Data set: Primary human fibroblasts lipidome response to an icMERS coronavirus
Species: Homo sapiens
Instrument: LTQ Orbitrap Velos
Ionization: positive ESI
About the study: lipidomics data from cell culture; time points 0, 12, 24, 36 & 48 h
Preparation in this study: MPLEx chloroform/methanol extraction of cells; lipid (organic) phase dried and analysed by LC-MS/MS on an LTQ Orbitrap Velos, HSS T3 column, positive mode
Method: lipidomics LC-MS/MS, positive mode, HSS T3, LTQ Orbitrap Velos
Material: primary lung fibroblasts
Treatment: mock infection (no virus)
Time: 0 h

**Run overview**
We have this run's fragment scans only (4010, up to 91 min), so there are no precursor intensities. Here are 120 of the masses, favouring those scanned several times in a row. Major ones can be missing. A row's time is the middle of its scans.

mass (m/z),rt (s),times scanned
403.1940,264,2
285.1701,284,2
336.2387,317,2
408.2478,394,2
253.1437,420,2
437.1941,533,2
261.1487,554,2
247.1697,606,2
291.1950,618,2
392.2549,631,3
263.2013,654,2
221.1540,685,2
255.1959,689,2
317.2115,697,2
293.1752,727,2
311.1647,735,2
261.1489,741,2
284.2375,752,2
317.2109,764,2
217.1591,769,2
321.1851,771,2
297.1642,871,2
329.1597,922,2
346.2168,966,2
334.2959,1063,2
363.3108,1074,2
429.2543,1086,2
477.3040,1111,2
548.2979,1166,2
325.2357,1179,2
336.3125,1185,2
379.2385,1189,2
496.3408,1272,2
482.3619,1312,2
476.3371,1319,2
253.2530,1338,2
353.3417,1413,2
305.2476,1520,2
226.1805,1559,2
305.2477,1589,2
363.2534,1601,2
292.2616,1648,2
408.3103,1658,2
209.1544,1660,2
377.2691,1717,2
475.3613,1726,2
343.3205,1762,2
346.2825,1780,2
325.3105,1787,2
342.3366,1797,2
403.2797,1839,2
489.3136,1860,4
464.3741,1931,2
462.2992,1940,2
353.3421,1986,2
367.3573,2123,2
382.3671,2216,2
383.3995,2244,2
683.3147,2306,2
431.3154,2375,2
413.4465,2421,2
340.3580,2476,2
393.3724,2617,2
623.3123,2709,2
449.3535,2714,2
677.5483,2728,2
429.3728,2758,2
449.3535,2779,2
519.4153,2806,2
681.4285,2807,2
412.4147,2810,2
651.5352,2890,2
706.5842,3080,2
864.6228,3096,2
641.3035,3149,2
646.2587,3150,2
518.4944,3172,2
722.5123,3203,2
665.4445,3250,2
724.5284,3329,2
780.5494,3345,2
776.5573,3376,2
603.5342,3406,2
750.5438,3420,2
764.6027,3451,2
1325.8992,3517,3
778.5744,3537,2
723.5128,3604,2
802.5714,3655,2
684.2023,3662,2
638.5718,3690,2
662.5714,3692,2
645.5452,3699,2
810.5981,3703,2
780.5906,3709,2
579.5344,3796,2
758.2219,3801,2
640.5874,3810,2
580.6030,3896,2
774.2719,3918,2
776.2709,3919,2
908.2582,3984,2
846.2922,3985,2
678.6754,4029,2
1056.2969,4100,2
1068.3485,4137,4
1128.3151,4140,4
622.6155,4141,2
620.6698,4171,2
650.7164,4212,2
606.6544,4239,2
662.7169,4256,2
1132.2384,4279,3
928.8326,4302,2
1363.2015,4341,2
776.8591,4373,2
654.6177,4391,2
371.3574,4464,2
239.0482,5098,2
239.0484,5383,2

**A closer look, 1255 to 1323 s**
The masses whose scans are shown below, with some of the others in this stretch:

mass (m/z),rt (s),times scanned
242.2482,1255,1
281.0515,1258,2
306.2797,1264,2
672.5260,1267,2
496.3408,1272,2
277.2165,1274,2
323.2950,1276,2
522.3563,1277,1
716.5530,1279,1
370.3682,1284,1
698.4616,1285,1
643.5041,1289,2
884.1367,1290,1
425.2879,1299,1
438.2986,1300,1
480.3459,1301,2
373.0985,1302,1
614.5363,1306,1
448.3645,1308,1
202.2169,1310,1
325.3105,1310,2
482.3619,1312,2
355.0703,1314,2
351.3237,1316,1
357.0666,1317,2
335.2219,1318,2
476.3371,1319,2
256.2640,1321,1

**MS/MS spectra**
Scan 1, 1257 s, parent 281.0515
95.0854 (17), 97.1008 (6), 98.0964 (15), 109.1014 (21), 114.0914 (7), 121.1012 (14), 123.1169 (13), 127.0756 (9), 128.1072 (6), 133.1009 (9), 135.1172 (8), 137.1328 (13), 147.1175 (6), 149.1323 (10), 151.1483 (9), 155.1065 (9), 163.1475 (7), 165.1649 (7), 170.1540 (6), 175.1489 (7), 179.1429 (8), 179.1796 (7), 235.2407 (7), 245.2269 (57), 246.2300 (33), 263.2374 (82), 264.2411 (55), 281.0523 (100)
Low-mass fragments fit 98.0964 C6H12N+.

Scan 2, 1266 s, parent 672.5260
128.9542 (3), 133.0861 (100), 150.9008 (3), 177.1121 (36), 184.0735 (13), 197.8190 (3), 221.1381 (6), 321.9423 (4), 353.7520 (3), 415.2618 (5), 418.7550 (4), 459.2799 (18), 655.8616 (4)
Tentative composition C34H74NO11+. The call may need more than this one scan. Confidence 0.71.
Peaks: m/z 459.2799 C20H43O11+; m/z 221.1381 C10H21O5+; m/z 177.1121 C8H17O4+; m/z 133.0861 C6H13O3+
Candidates for C34H70O11 [M+NH4]+, with the chance of each: CCCCCCCCCCCCCCOCCOCCOCCOCCOCCOCCOCCOCCOCCOCCO: 31%; other: 69%

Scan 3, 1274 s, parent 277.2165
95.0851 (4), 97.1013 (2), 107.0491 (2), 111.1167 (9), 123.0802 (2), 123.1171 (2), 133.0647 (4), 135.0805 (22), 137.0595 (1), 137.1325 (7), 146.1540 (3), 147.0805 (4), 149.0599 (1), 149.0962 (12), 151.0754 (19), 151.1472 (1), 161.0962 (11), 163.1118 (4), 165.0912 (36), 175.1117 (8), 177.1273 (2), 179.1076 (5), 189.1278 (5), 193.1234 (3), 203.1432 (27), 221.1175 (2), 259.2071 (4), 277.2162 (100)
Ion formula C18H29O2+; adduct and structure open. Confidence 1.00.
Peaks: m/z 277.2162 precursor; m/z 259.2071 C18H27O+ (loss of H2O); m/z 203.1432 C14H19O+ (loss of C4H10O); m/z 193.1234 C12H17O2+ (loss of C6H12); m/z 189.1278 C13H17O+ (loss of C5H12O); m/z 179.1076 C11H15O2+ (loss of C7H14); m/z 177.1273 C12H17O+; m/z 175.1117 C12H15O+; m/z 165.0912 C10H13O2+; m/z 163.1118 C11H15O+; m/z 161.0962 C11H13O+; m/z 151.0754 C9H11O2+; m/z 149.0962 C10H13O+; m/z 147.0805 C10H11O+; m/z 137.1325 C10H17+; m/z 137.0595 C8H9O2+; m/z 135.0805 C9H11O+; m/z 133.0647 C9H9O+; m/z 123.1171 C9H15+; m/z 123.0802 C8H11O+; m/z 111.1167 C8H15+; m/z 107.0491 C7H7O+; m/z 97.1013 C7H13+; m/z 95.0851 C7H11+

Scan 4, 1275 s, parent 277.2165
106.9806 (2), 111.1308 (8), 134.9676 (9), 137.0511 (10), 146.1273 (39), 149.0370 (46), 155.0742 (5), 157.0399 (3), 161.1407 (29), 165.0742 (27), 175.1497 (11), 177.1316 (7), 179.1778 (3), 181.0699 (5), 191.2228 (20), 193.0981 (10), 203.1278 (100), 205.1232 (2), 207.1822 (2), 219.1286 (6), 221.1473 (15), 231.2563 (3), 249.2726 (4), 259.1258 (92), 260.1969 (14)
Ion formula C18H29O2+; adduct and structure open. A better scan would help confirm this. Some main peaks are unassigned, so the spectrum may be mixed.

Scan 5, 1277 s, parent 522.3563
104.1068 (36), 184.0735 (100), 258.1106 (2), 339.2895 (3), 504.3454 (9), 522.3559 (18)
Level 3: LPC 18:1 | C26H52NO7P | [M+H]+.
Peaks: m/z 522.3559 precursor; m/z 504.3454 C26H51NO6P+ (loss of H2O); m/z 184.0735 C5H15NO4P+; m/z 104.1068 C5H14NO+

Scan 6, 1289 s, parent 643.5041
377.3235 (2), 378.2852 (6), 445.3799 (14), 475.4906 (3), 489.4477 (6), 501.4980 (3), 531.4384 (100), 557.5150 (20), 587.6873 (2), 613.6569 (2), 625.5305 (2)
Formula candidates: C39H67N2O5+, score 0.23.

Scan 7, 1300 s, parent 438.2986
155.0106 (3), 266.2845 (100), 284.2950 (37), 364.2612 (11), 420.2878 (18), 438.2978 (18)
LPE O-16:1, C21H44NO6P, [M+H]+ (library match). The chain is known only by its carbons and double bonds.
Peaks: m/z 438.2978 precursor; m/z 420.2878 C21H43NO5P+ (loss of H2O); m/z 364.2612 C18H39NO4P+ (loss of C3H6O2); m/z 284.2950 C18H38NO+; m/z 266.2845 C18H36N+; m/z 155.0106 C3H8O5P+

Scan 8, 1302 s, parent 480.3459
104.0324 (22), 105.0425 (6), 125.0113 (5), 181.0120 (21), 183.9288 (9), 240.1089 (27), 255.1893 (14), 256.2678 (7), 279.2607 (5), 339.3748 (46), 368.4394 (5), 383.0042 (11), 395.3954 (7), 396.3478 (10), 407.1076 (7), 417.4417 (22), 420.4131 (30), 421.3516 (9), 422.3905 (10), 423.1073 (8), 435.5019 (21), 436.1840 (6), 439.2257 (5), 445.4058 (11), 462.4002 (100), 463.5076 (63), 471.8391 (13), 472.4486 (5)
Ion formula C24H51NO6P+; adduct and structure open. A better scan would help confirm this. Some main peaks are unassigned, so the spectrum may be mixed.

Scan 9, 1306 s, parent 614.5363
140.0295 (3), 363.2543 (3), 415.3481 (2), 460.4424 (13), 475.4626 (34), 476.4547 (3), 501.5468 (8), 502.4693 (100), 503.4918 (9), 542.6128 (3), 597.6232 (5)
Likely inorganic or metal-containing ion. A better scan would help confirm this. Confidence 0.72.

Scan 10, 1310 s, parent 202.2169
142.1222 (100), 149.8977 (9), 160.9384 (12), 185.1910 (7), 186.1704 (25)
Ion formula C12H28NO+; adduct and structure open. Some main peaks are unassigned, so the spectrum may be mixed.

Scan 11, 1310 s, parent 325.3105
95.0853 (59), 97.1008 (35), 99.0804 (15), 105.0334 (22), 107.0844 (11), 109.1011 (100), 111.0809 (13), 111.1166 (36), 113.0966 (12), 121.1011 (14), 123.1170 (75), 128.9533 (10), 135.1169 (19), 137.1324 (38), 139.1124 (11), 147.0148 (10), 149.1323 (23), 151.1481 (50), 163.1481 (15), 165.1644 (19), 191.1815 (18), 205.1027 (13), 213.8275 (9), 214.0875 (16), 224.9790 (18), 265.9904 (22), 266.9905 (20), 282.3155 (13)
Ion C21H41O2+, likely [M+H]+ of C21H40O2; structure open. Confidence 0.88.
Peaks: m/z 165.1644 C12H21+; m/z 163.1481 C12H19+; m/z 151.1481 C11H19+; m/z 149.1323 C11H17+; m/z 139.1124 C9H15O+; m/z 137.1324 C10H17+; m/z 135.1169 C10H15+; m/z 123.1170 C9H15+; m/z 121.1011 C9H13+; m/z 113.0966 C7H13O+; m/z 111.1166 C8H15+; m/z 111.0809 C7H11O+; m/z 109.1011 C8H13+; m/z 99.0804 C6H11O+; m/z 97.1008 C7H13+; m/z 95.0853 C7H11+

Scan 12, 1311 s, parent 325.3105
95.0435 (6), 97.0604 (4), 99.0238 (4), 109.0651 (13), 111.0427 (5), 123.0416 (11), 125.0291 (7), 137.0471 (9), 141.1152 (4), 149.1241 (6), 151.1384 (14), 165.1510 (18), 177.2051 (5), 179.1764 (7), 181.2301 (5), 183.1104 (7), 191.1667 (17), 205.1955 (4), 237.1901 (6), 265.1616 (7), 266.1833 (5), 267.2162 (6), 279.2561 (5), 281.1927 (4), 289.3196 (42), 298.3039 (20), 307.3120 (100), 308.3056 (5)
Ion formula C21H41O2+; adduct and structure open. A better scan would help confirm this. Some main peaks are unassigned, so the spectrum may be mixed.

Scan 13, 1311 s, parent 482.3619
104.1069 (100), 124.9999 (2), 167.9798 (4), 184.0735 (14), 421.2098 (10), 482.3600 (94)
Likely the lipid LPC O-16:0 (C24H52NO6P, [M+H]+). Confidence 0.82.
Peaks: m/z 482.3600 precursor; m/z 184.0735 C5H15NO4P+; m/z 104.1069 C5H14NO+

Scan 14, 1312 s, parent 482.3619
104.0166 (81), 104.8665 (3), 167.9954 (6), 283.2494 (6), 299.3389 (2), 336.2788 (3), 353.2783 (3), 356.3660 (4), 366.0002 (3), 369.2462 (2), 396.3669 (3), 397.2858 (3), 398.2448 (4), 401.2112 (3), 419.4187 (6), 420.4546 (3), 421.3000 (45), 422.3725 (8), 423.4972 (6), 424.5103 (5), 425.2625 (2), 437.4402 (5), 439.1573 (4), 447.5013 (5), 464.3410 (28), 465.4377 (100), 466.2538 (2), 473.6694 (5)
Ion formula C24H53NO6P+; adduct and structure open. A better scan would help confirm this. Some main peaks are unassigned, so the spectrum may be mixed.

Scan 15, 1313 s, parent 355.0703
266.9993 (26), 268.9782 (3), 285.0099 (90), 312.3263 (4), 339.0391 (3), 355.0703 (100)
Likely siloxane background ion. Confidence 0.95.

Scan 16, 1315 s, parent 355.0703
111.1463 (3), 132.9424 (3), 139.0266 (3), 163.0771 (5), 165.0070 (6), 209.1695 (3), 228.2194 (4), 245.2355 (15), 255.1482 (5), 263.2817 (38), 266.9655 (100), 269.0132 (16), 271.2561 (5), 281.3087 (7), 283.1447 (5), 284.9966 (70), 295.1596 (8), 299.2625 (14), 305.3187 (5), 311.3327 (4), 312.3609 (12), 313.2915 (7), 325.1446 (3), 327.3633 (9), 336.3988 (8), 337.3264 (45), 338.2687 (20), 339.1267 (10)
Likely siloxane background ion. A better scan would help confirm this. Confidence 0.93.

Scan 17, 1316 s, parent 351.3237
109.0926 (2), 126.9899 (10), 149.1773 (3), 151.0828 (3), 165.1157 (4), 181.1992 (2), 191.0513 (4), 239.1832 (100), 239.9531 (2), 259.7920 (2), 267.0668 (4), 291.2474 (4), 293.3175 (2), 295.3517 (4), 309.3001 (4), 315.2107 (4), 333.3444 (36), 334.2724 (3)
Tentative composition C19H39N6+. A better scan would help confirm this. Some main peaks are unassigned, so the spectrum may be mixed.

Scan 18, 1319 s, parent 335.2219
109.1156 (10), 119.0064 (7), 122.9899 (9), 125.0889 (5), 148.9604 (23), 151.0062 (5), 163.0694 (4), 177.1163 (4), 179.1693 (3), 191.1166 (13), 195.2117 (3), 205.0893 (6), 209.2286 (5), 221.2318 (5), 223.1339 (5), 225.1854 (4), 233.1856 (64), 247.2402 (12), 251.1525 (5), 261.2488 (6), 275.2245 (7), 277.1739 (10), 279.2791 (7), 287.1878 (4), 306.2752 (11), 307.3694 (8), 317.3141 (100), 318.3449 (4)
Tentative composition C20H31O4+. Some main peaks are unassigned, so the spectrum may be mixed.

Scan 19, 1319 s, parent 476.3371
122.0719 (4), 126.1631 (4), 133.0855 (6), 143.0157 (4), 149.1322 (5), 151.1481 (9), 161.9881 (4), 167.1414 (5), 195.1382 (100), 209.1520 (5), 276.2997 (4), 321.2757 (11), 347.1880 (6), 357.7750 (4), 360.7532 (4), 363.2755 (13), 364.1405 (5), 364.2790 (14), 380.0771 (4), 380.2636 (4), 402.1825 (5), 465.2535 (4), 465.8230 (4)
Tentative composition C28H46NO5+. Confidence 0.71.
Peaks: m/z 363.2755 C22H37NO3+•; m/z 195.1382 C12H19O2+; m/z 151.1481 C11H19+; m/z 149.1322 C11H17+

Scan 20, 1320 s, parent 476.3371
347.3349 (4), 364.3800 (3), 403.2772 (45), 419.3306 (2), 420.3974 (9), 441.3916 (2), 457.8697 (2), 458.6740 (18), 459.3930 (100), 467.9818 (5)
Tentative composition C28H46NO5+. A better scan would help confirm this. Some main peaks are unassigned, so the spectrum may be mixed.

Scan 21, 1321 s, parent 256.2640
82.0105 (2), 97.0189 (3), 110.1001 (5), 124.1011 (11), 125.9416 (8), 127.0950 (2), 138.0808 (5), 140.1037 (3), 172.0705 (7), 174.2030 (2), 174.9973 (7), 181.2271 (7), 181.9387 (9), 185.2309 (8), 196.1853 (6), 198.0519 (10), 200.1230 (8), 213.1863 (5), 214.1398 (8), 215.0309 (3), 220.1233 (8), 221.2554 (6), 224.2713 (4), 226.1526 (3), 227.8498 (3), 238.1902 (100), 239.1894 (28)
Tentative composition C16H34NO+. Some main peaks are unassigned, so the spectrum may be mixed.

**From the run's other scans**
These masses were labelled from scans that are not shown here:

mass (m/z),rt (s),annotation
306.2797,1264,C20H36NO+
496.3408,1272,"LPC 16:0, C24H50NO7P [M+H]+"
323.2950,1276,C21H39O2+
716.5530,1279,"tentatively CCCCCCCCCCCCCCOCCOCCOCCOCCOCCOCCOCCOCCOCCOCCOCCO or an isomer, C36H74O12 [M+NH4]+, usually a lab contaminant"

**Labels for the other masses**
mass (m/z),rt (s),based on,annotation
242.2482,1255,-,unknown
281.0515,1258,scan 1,unknown
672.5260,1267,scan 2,tentatively C34H74NO11+
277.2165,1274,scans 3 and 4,C18H29O2+
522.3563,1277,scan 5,"LPC 18:1, C26H52NO7P [M+H]+"
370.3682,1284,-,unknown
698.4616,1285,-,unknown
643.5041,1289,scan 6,unknown
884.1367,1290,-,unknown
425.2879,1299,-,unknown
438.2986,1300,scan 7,"putatively LPE O-16:1, C21H44NO6P [M+H]+"
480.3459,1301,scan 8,probably C24H51NO6P+ (the spectrum may be mixed)
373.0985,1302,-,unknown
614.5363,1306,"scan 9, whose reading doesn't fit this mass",unknown
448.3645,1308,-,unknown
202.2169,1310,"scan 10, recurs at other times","probably C12H28NO+ (the spectrum may be mixed) (perhaps background, or a peak's tail)"
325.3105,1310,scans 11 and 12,probably C21H40O2 [M+H]+
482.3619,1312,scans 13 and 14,"likely LPC O-16:0, C24H52NO6P [M+H]+"
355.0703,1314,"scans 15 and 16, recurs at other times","probably a siloxane background ion (perhaps background, or a peak's tail)"
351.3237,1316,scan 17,tentatively C19H39N6+ (the spectrum may be mixed)
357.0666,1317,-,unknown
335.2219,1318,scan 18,tentatively C20H31O4+ (the spectrum may be mixed)
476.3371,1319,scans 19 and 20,tentatively C28H46NO5+
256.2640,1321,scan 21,tentatively C16H34NO+ (the spectrum may be mixed)